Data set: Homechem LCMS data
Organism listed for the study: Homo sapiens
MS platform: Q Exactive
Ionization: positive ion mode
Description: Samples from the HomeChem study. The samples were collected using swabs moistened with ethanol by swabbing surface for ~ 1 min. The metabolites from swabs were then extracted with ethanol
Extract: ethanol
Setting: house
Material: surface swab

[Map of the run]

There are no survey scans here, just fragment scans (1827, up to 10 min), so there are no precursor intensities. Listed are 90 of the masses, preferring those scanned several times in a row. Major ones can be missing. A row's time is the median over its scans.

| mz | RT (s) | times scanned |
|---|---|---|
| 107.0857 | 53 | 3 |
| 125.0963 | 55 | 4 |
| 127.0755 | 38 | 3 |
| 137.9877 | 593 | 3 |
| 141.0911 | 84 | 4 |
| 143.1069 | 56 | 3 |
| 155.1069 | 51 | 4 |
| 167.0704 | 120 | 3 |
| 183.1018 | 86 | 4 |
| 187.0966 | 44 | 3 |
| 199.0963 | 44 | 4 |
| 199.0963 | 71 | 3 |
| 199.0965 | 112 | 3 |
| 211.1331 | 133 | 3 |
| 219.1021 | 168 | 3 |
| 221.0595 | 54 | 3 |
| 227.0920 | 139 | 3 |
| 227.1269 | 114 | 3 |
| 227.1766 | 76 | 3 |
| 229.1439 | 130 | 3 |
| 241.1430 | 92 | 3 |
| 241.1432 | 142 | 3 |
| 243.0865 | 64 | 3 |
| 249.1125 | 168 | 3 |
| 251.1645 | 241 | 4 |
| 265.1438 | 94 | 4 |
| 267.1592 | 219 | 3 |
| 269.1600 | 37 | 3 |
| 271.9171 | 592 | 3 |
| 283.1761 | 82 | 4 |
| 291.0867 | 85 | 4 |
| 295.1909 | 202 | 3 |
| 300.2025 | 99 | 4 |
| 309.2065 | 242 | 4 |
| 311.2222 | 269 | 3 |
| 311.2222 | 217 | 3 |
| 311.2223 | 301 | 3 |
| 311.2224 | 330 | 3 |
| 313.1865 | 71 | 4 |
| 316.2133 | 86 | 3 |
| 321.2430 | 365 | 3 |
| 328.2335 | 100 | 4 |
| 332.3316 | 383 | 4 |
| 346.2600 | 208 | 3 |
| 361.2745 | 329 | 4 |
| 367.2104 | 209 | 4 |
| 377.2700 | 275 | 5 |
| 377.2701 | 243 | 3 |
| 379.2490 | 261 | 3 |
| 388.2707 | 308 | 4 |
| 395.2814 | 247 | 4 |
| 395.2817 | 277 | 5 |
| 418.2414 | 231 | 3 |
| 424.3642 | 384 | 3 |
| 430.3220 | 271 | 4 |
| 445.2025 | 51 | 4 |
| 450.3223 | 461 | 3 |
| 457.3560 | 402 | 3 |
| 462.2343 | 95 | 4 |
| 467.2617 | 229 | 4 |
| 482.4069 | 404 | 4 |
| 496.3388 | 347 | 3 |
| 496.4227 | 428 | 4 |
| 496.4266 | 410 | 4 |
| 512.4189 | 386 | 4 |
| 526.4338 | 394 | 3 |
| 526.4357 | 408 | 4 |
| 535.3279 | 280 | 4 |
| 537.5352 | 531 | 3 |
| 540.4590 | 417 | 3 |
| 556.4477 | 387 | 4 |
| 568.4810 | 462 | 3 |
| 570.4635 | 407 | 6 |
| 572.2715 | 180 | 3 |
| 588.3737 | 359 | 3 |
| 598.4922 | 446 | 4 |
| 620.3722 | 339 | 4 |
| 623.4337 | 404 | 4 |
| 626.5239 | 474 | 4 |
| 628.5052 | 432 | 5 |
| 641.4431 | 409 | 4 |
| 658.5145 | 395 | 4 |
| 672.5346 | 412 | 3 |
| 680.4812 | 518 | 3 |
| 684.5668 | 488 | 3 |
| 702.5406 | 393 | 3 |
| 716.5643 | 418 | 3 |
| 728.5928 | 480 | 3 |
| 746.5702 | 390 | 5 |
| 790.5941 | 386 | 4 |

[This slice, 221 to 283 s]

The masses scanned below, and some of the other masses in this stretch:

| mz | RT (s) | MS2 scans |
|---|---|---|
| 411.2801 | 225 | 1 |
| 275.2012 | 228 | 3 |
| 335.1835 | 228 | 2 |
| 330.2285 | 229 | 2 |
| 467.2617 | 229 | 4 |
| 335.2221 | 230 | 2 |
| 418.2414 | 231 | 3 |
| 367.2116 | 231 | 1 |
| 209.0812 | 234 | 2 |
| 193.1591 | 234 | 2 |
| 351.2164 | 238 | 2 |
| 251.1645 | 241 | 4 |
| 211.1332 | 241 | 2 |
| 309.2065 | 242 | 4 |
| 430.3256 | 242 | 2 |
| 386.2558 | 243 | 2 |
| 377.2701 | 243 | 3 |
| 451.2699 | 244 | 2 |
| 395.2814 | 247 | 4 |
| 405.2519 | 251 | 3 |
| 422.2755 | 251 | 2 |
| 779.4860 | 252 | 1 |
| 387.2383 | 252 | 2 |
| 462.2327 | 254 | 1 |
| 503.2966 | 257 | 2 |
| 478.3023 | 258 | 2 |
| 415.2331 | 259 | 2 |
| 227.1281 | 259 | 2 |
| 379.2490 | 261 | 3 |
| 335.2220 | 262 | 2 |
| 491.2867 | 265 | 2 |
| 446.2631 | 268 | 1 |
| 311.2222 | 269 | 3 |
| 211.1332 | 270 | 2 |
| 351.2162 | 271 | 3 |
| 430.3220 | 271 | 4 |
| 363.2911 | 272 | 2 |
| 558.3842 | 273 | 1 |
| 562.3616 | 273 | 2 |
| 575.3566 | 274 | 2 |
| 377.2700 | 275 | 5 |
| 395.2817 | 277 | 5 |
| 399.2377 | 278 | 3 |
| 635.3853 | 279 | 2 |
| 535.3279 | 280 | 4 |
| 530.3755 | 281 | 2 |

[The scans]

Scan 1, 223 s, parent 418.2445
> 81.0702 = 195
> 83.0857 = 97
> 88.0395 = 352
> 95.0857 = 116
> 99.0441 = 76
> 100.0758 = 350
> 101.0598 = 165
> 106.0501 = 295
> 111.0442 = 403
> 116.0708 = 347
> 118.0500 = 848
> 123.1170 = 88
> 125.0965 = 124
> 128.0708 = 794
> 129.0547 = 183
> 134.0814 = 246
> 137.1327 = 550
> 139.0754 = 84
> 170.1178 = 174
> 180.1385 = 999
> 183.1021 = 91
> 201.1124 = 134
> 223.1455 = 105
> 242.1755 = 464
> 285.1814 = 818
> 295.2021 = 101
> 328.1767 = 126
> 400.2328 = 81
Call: Best ion formula, uncertain: C20H36NO8+. This ion alone may not settle the call.
Assigned peaks: m/z 400.2328 C20H34NO7+ (loss of H2O); m/z 328.1767 C16H26NO6+ (loss of C4H10O2); m/z 242.1755 C13H24NO3+; m/z 201.1124 C10H17O4+; m/z 183.1021 C10H15O3+; m/z 180.1385 C11H18NO+; m/z 170.1178 C9H16NO2+; m/z 139.0754 C8H11O2+; m/z 137.1327 C10H17+; m/z 134.0814 C5H12NO3+; m/z 129.0547 C6H9O3+; m/z 128.0708 C6H10NO2+; m/z 123.1170 C9H15+; m/z 118.0500 C4H8NO3+; m/z 116.0708 C5H10NO2+; m/z 111.0442 C6H7O2+; m/z 106.0501 C3H8NO3+; m/z 101.0598 C5H9O2+; m/z 100.0758 C5H10NO+; m/z 99.0441 C5H7O2+; m/z 95.0857 C7H11+; m/z 88.0395 C3H6NO2+; m/z 83.0857 C6H11+; m/z 81.0702 C6H9+

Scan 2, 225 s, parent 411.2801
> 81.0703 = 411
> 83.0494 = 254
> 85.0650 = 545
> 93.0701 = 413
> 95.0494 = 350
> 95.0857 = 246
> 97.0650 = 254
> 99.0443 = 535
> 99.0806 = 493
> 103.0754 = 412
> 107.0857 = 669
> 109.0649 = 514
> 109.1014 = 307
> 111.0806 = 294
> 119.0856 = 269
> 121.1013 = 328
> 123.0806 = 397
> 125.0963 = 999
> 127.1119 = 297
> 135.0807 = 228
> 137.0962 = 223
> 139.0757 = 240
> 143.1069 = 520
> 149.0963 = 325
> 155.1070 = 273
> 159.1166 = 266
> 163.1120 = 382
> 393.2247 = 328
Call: Low-mass fragments fit 163.1120 C11H15O+, 159.1166 C12H15+, 155.1070 C9H15O2+, 149.0963 C10H13O+, 143.1069 C8H15O2+, 137.0962 C9H13O+, 135.0807 C9H11O+, 127.1119 C8H15O+, 123.0806 C8H11O+, 121.1013 C9H13+, 119.0856 C9H11+, 111.0806 C7H11O+, 109.1014 C8H13+, 109.0649 C7H9O+, 107.0857 C8H11+, 103.0754 C5H11O2+, 99.0806 C6H11O+, 99.0443 C5H7O2+, 97.0650 C6H9O+, 95.0857 C7H11+, 95.0494 C6H7O+, 93.0701 C7H9+, 85.0650 C5H9O+, 83.0494 C5H7O+, 81.0703 C6H9+.

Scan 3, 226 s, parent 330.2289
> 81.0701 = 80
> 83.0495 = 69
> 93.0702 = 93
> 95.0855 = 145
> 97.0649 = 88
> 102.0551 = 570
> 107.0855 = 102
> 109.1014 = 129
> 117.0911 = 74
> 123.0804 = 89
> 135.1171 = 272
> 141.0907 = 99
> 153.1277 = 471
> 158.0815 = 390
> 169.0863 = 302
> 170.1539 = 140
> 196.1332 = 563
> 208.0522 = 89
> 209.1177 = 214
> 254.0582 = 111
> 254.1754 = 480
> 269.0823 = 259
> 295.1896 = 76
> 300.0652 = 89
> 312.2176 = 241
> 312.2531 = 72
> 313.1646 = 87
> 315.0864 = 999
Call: C17H32NO5+; most likely C17H31NO5 as [M+H]+. No structure assigned.
Assigned peaks: m/z 312.2176 C17H30NO4+ (loss of H2O); m/z 295.1896 C17H27O4+ (loss of H2O + NH3); m/z 254.1754 C14H24NO3+ (loss of C3H8O2); m/z 196.1332 C11H18NO2+; m/z 170.1539 C10H20NO+; m/z 169.0863 C9H13O3+; m/z 158.0815 C7H12NO3+; m/z 153.1277 C10H17O+; m/z 141.0907 C8H13O2+; m/z 135.1171 C10H15+; m/z 123.0804 C8H11O+; m/z 117.0911 C6H13O2+; m/z 109.1014 C8H13+; m/z 107.0855 C8H11+; m/z 102.0551 C4H8NO2+; m/z 97.0649 C6H9O+; m/z 95.0855 C7H11+; m/z 93.0702 C7H9+; m/z 83.0495 C5H7O+; m/z 81.0701 C6H9+

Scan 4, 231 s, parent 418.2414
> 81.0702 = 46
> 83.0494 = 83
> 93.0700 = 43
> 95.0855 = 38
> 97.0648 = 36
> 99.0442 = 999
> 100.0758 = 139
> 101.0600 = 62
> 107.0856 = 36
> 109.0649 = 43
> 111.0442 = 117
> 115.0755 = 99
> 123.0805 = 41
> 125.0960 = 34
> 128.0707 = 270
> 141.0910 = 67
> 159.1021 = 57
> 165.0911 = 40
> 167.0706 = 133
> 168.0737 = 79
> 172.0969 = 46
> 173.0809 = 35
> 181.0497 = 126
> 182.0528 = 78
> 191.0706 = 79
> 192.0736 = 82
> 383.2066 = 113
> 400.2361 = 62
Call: Low-mass fragments fit 159.1021 C8H15O3+, 141.0910 C8H13O2+, 128.0707 C6H10NO2+, 115.0755 C6H11O2+, 111.0442 C6H7O2+, 101.0600 C5H9O2+, 100.0758 C5H10NO+, 99.0442 C5H7O2+, 83.0494 C5H7O+.

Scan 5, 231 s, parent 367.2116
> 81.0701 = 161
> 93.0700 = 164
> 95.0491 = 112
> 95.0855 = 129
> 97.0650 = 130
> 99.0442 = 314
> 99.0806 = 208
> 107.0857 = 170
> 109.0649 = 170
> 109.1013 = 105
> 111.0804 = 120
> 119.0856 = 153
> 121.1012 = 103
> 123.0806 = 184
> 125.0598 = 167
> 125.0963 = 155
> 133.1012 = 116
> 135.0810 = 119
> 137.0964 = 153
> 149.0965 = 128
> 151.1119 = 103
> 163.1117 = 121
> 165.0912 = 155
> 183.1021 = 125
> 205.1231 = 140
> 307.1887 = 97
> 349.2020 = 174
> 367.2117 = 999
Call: Best ion formula, uncertain: C18H32NaO6+.
Assigned peaks: m/z 367.2117 C18H32NaO6+ (precursor); m/z 307.1887 C16H28NaO4+ (loss of C2H4O2); m/z 183.1021 C10H15O3+; m/z 165.0912 C10H13O2+; m/z 163.1117 C11H15O+; m/z 151.1119 C10H15O+; m/z 149.0965 C10H13O+; m/z 137.0964 C9H13O+; m/z 135.0810 C9H11O+; m/z 133.1012 C10H13+; m/z 125.0598 C7H9O2+; m/z 123.0806 C8H11O+; m/z 121.1012 C9H13+; m/z 119.0856 C9H11+; m/z 111.0804 C7H11O+; m/z 109.1013 C8H13+; m/z 109.0649 C7H9O+; m/z 107.0857 C8H11+; m/z 99.0806 C6H11O+; m/z 99.0442 C5H7O2+; m/z 97.0650 C6H9O+; m/z 95.0855 C7H11+; m/z 95.0491 C6H7O+; m/z 93.0700 C7H9+; m/z 81.0701 C6H9+

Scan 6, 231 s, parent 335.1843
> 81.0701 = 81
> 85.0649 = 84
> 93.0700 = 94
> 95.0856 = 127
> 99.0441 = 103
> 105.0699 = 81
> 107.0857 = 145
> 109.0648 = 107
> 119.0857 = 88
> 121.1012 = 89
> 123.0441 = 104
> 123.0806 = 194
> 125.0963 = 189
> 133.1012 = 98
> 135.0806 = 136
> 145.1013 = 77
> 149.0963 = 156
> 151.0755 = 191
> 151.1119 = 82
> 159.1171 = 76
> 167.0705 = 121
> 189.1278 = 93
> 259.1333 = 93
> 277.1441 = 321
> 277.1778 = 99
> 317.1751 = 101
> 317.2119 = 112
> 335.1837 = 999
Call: C17H28NaO5+; most likely C17H28O5 as [M+Na]+. No structure assigned. A better scan would help confirm this.
Assigned peaks: m/z 335.1837 C17H28NaO5+ (precursor); m/z 277.1778 C15H26NaO3+ (loss of C2H2O2); m/z 189.1278 C13H17O+; m/z 167.0705 C9H11O3+; m/z 159.1171 C12H15+; m/z 151.1119 C10H15O+; m/z 151.0755 C9H11O2+; m/z 149.0963 C10H13O+; m/z 145.1013 C11H13+; m/z 135.0806 C9H11O+; m/z 133.1012 C10H13+; m/z 123.0806 C8H11O+; m/z 123.0441 C7H7O2+; m/z 121.1012 C9H13+; m/z 119.0857 C9H11+; m/z 109.0648 C7H9O+; m/z 107.0857 C8H11+; m/z 105.0699 C8H9+; m/z 99.0441 C5H7O2+; m/z 95.0856 C7H11+; m/z 93.0700 C7H9+; m/z 85.0649 C5H9O+; m/z 81.0701 C6H9+

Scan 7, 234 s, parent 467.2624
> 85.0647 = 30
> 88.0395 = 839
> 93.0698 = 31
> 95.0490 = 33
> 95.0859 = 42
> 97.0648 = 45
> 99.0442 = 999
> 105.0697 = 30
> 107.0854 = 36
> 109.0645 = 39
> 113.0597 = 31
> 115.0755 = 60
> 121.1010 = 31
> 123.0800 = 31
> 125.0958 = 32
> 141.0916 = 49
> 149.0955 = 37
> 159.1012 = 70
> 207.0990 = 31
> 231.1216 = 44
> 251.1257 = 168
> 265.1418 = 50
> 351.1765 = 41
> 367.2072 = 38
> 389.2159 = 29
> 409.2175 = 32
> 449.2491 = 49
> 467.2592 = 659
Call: Low-mass fragments fit 115.0755 C6H11O2+, 99.0442 C5H7O2+, 88.0395 C3H6NO2+.

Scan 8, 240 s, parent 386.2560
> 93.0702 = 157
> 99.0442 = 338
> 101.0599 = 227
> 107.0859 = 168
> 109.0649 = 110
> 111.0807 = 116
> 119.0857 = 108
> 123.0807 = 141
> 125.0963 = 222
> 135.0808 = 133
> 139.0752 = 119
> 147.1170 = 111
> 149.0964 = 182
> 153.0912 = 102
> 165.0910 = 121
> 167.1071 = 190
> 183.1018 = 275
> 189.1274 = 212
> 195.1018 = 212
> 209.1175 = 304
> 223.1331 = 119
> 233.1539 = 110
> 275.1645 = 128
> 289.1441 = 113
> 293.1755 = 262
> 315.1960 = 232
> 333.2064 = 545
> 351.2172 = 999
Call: Best ion formula, uncertain: C20H36NO6+.
Assigned peaks: m/z 351.2172 C20H31O5+ (loss of H2O + NH3); m/z 333.2064 C20H29O4+ (loss of 2 H2O + NH3); m/z 315.1960 C20H27O3+; m/z 293.1755 C17H25O4+; m/z 275.1645 C17H23O3+; m/z 223.1331 C13H19O3+; m/z 209.1175 C12H17O3+; m/z 195.1018 C11H15O3+; m/z 189.1274 C13H17O+; m/z 183.1018 C10H15O3+; m/z 167.1071 C10H15O2+; m/z 165.0910 C10H13O2+; m/z 153.0912 C9H13O2+; m/z 149.0964 C10H13O+; m/z 147.1170 C11H15+; m/z 139.0752 C8H11O2+; m/z 135.0808 C9H11O+; m/z 123.0807 C8H11O+; m/z 119.0857 C9H11+; m/z 111.0807 C7H11O+; m/z 109.0649 C7H9O+; m/z 107.0859 C8H11+; m/z 101.0599 C5H9O2+; m/z 99.0442 C5H7O2+; m/z 93.0702 C7H9+

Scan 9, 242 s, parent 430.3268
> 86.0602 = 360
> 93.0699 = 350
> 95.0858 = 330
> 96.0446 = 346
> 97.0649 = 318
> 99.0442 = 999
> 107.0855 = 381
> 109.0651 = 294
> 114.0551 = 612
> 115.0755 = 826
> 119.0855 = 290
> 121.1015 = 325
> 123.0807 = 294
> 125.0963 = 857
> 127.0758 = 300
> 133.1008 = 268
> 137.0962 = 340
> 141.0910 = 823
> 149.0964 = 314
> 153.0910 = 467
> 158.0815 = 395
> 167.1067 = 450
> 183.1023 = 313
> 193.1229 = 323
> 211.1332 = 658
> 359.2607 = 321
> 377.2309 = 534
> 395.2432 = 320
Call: Low-mass fragments fit 158.0815 C7H12NO3+, 149.0964 C10H13O+, 141.0910 C8H13O2+, 137.0962 C9H13O+, 133.1008 C10H13+, 127.0758 C7H11O2+, 123.0807 C8H11O+, 121.1015 C9H13+, 119.0855 C9H11+, 115.0755 C6H11O2+, 114.0551 C5H8NO2+, 109.0651 C7H9O+, 107.0855 C8H11+, 99.0442 C5H7O2+, 97.0649 C6H9O+, 96.0446 C5H6NO+, 95.0858 C7H11+, 93.0699 C7H9+, 86.0602 C4H8NO+.

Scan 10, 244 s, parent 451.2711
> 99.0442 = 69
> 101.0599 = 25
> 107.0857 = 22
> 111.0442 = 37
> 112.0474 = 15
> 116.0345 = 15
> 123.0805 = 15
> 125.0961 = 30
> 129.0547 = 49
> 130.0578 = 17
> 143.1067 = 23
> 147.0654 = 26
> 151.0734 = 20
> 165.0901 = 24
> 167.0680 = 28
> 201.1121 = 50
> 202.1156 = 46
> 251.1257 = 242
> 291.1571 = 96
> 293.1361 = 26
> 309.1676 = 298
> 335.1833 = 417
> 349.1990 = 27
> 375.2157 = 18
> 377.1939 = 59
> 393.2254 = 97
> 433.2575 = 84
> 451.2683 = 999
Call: Low-mass fragments fit 143.1067 C8H15O2+, 129.0547 C6H9O3+, 111.0442 C6H7O2+, 107.0857 C8H11+, 101.0599 C5H9O2+, 99.0442 C5H7O2+.

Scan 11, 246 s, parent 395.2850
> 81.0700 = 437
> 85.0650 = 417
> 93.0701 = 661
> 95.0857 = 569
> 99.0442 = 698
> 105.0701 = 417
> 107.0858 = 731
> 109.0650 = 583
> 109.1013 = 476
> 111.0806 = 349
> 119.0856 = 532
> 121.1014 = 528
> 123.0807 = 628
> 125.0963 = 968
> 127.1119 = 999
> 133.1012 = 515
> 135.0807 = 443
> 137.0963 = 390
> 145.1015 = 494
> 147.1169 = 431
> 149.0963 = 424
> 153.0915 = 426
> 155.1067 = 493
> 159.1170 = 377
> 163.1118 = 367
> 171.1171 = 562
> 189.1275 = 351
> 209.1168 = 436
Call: Low-mass fragments fit 171.1171 C13H15+, 163.1118 C11H15O+, 159.1170 C12H15+, 155.1067 C9H15O2+, 153.0915 C9H13O2+, 149.0963 C10H13O+, 147.1169 C11H15+, 145.1015 C11H13+, 137.0963 C9H13O+, 135.0807 C9H11O+, 133.1012 C10H13+, 127.1119 C8H15O+, 123.0807 C8H11O+, 121.1014 C9H13+, 119.0856 C9H11+, 111.0806 C7H11O+, 109.1013 C8H13+, 109.0650 C7H9O+, 107.0858 C8H11+, 105.0701 C8H9+, 99.0442 C5H7O2+, 95.0857 C7H11+, 93.0701 C7H9+, 85.0650 C5H9O+, 81.0700 C6H9+.

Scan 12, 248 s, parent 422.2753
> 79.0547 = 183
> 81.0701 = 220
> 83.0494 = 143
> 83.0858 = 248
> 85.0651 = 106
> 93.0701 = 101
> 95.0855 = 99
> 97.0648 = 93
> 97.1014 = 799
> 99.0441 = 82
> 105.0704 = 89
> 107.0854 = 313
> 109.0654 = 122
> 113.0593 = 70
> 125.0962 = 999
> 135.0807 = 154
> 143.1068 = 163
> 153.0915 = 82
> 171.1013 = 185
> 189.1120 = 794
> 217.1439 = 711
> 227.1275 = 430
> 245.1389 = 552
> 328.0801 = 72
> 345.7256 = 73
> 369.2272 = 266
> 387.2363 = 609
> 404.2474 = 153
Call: Best ion formula, uncertain: C20H40NO8+.
Assigned peaks: m/z 369.2272 C20H33O6+ (loss of 2 H2O + NH3); m/z 245.1389 C12H21O5+; m/z 227.1275 C12H19O4+; m/z 217.1439 C11H21O4+; m/z 189.1120 C9H17O4+; m/z 171.1013 C9H15O3+; m/z 153.0915 C9H13O2+; m/z 143.1068 C8H15O2+; m/z 135.0807 C9H11O+; m/z 113.0593 C6H9O2+; m/z 109.0654 C7H9O+; m/z 107.0854 C8H11+; m/z 105.0704 C8H9+; m/z 99.0441 C5H7O2+; m/z 97.1014 C7H13+; m/z 97.0648 C6H9O+; m/z 95.0855 C7H11+; m/z 93.0701 C7H9+; m/z 85.0651 C5H9O+; m/z 83.0858 C6H11+; m/z 83.0494 C5H7O+; m/z 81.0701 C6H9+; m/z 79.0547 C6H7+

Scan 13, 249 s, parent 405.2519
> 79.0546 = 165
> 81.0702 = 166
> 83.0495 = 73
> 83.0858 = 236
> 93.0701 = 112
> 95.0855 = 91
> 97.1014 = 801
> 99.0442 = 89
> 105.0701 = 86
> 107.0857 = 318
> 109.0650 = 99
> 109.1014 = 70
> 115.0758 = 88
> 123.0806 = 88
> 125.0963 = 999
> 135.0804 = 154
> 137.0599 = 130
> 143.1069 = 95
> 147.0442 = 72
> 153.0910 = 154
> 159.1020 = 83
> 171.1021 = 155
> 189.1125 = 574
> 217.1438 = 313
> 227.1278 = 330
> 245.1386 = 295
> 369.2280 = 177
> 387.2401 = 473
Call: Formula candidates: C24H34N2NaO2+, score 0.15. Neutral losses: H2O to 387.2401. Low-mass fragments fit 171.1021 C9H15O3+, 159.1020 C8H15O3+, 143.1069 C8H15O2+, 135.0804 C9H11O+, 123.0806 C8H11O+, 115.0758 C6H11O2+, 109.1014 C8H13+, 109.0650 C7H9O+, 107.0857 C8H11+, 105.0701 C8H9+, 99.0442 C5H7O2+, 97.1014 C7H13+, 95.0855 C7H11+, 93.0701 C7H9+, 83.0858 C6H11+, 83.0495 C5H7O+, 81.0702 C6H9+, 79.0546 C6H7+.

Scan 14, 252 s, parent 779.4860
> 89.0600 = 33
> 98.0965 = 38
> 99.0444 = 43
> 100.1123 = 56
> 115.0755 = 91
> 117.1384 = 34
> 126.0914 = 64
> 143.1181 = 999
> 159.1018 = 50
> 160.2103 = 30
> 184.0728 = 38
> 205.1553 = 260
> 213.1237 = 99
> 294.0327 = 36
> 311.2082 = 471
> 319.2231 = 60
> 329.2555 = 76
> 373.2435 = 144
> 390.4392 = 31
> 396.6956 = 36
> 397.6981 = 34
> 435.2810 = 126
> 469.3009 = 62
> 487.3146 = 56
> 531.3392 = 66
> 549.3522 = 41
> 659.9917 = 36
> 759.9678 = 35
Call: Low-mass fragments fit 143.1181 C7H15N2O+, 126.0914 C7H12NO+, 115.0755 C6H11O2+, 100.1123 C6H14N+.

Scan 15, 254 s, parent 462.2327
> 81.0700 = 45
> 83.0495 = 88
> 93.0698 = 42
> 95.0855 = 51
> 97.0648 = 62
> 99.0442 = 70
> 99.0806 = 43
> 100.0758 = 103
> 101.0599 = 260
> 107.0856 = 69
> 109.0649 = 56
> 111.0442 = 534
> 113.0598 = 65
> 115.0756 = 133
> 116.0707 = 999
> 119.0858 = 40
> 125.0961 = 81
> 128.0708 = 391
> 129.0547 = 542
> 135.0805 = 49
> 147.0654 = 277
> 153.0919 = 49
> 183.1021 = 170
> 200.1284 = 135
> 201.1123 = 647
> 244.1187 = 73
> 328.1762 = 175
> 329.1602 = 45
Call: Best ion formula, uncertain: C21H36NO10+.
Assigned peaks: m/z 329.1602 C16H25O7+; m/z 328.1762 C16H26NO6+; m/z 244.1187 C11H18NO5+; m/z 201.1123 C10H17O4+; m/z 200.1284 C10H18NO3+; m/z 183.1021 C10H15O3+; m/z 153.0919 C9H13O2+; m/z 147.0654 C6H11O4+; m/z 135.0805 C9H11O+; m/z 129.0547 C6H9O3+; m/z 128.0708 C6H10NO2+; m/z 116.0707 C5H10NO2+; m/z 115.0756 C6H11O2+; m/z 113.0598 C6H9O2+; m/z 111.0442 C6H7O2+; m/z 109.0649 C7H9O+; m/z 107.0856 C8H11+; m/z 101.0599 C5H9O2+; m/z 100.0758 C5H10NO+; m/z 99.0806 C6H11O+; m/z 99.0442 C5H7O2+; m/z 97.0648 C6H9O+; m/z 95.0855 C7H11+; m/z 93.0698 C7H9+; m/z 83.0495 C5H7O+; m/z 81.0700 C6H9+

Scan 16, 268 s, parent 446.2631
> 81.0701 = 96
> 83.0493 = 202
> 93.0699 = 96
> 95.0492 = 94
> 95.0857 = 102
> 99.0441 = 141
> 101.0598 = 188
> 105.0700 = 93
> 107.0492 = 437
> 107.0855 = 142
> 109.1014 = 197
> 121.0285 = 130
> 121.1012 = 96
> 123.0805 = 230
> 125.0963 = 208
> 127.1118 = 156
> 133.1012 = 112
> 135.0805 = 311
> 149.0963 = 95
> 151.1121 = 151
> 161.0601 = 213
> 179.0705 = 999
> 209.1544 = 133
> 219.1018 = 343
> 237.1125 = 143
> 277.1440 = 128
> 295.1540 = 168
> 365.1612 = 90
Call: Formula candidates: C22H37N3NaO5+, score 0.10. Low-mass fragments fit 151.1121 C10H15O+, 149.0963 C10H13O+, 135.0805 C9H11O+, 133.1012 C10H13+, 127.1118 C8H15O+, 123.0805 C8H11O+, 121.1012 C9H13+, 109.1014 C8H13+, 107.0855 C8H11+, 107.0492 C7H7O+, 105.0700 C8H9+, 101.0598 C5H9O2+, 99.0441 C5H7O2+, 95.0857 C7H11+, 95.0492 C6H7O+, 93.0699 C7H9+, 83.0493 C5H7O+, 81.0701 C6H9+.

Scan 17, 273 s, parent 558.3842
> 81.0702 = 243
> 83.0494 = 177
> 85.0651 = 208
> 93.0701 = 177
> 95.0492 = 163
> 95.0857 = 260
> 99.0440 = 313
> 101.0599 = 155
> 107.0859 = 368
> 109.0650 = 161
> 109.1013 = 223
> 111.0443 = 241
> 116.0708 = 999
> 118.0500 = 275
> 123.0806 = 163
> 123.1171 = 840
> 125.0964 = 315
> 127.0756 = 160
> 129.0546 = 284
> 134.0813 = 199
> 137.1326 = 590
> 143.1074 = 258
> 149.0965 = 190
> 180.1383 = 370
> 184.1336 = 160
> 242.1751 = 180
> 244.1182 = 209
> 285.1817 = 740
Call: Best ion formula, uncertain: C26H56NO11+. A better scan would help confirm this.
Assigned peaks: m/z 244.1182 C11H18NO5+; m/z 242.1751 C13H24NO3+; m/z 184.1336 C10H18NO2+; m/z 180.1383 C11H18NO+; m/z 149.0965 C10H13O+; m/z 143.1074 C8H15O2+; m/z 137.1326 C10H17+; m/z 129.0546 C6H9O3+; m/z 127.0756 C7H11O2+; m/z 123.1171 C9H15+; m/z 123.0806 C8H11O+; m/z 111.0443 C6H7O2+; m/z 109.1013 C8H13+; m/z 109.0650 C7H9O+; m/z 107.0859 C8H11+; m/z 101.0599 C5H9O2+; m/z 99.0440 C5H7O2+; m/z 95.0857 C7H11+; m/z 95.0492 C6H7O+; m/z 93.0701 C7H9+; m/z 85.0651 C5H9O+; m/z 83.0494 C5H7O+; m/z 81.0702 C6H9+

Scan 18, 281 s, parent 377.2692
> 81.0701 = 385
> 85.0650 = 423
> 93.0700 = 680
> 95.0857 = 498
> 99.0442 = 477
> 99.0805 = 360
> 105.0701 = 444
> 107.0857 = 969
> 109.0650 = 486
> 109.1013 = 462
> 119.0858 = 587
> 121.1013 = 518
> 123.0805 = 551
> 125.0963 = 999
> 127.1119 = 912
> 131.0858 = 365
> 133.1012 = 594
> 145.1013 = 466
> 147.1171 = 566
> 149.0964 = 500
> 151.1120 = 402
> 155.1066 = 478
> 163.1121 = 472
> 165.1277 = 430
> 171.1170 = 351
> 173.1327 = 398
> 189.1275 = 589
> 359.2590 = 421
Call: Best ion formula, uncertain: C23H37O4+. A better scan would help confirm this.
Assigned peaks: m/z 359.2590 C23H35O3+ (loss of H2O); m/z 189.1275 C13H17O+; m/z 173.1327 C13H17+; m/z 171.1170 C13H15+; m/z 165.1277 C11H17O+; m/z 163.1121 C11H15O+; m/z 155.1066 C9H15O2+; m/z 151.1120 C10H15O+; m/z 149.0964 C10H13O+; m/z 147.1171 C11H15+; m/z 145.1013 C11H13+; m/z 133.1012 C10H13+; m/z 131.0858 C10H11+; m/z 127.1119 C8H15O+; m/z 123.0805 C8H11O+; m/z 121.1013 C9H13+; m/z 119.0858 C9H11+; m/z 109.1013 C8H13+; m/z 109.0650 C7H9O+; m/z 107.0857 C8H11+; m/z 105.0701 C8H9+; m/z 99.0805 C6H11O+; m/z 99.0442 C5H7O2+; m/z 95.0857 C7H11+; m/z 93.0700 C7H9+; m/z 85.0650 C5H9O+; m/z 81.0701 C6H9+

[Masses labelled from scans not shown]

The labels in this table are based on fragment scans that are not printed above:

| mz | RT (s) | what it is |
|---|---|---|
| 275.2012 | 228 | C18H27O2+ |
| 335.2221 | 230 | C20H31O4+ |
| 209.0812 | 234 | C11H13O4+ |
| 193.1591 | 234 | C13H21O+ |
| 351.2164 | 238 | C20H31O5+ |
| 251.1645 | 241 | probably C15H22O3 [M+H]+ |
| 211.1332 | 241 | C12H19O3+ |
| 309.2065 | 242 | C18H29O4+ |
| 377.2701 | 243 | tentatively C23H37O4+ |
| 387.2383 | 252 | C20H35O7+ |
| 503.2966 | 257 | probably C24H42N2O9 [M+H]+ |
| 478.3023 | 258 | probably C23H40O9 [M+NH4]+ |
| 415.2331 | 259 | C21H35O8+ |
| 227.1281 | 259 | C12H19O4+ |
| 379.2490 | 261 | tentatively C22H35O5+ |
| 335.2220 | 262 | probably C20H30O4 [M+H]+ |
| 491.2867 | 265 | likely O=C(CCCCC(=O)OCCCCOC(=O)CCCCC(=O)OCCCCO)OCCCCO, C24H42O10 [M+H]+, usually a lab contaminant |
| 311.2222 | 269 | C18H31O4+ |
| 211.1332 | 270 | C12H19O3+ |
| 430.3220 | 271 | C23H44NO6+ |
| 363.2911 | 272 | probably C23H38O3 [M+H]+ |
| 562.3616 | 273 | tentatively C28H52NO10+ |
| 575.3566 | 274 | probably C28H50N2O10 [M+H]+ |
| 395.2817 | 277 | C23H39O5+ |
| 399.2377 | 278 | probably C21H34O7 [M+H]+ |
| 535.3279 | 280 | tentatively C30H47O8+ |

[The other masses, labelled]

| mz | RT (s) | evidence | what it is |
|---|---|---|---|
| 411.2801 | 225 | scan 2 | unlabelled |
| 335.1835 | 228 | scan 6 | probably C17H28O5 [M+Na]+ |
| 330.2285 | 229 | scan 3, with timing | probably [M+NH4]+ of the molecule that gives 335.1835 (C17H28O5) |
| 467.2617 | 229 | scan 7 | unlabelled |
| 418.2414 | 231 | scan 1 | tentatively C20H36NO8+ |
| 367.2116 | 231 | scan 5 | tentatively C18H32NaO6+ |
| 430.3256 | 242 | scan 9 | unlabelled |
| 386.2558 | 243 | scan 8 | tentatively C20H36NO6+ |
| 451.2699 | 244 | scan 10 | unlabelled |
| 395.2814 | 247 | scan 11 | unlabelled |
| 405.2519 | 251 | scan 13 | unlabelled |
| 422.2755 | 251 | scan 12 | tentatively C20H40NO8+ |
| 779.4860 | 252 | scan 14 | unlabelled |
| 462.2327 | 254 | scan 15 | tentatively C21H36NO10+ |
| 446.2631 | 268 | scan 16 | unlabelled |
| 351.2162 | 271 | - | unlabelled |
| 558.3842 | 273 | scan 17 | tentatively C26H56NO11+ |
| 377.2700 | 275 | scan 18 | tentatively C23H37O4+ |
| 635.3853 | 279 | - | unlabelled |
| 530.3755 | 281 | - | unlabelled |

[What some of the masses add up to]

- At 228 s, 2 masses probably come from one molecule, C17H28O5: 335.1835 [M+Na]+ and 330.2285 [M+NH4]+.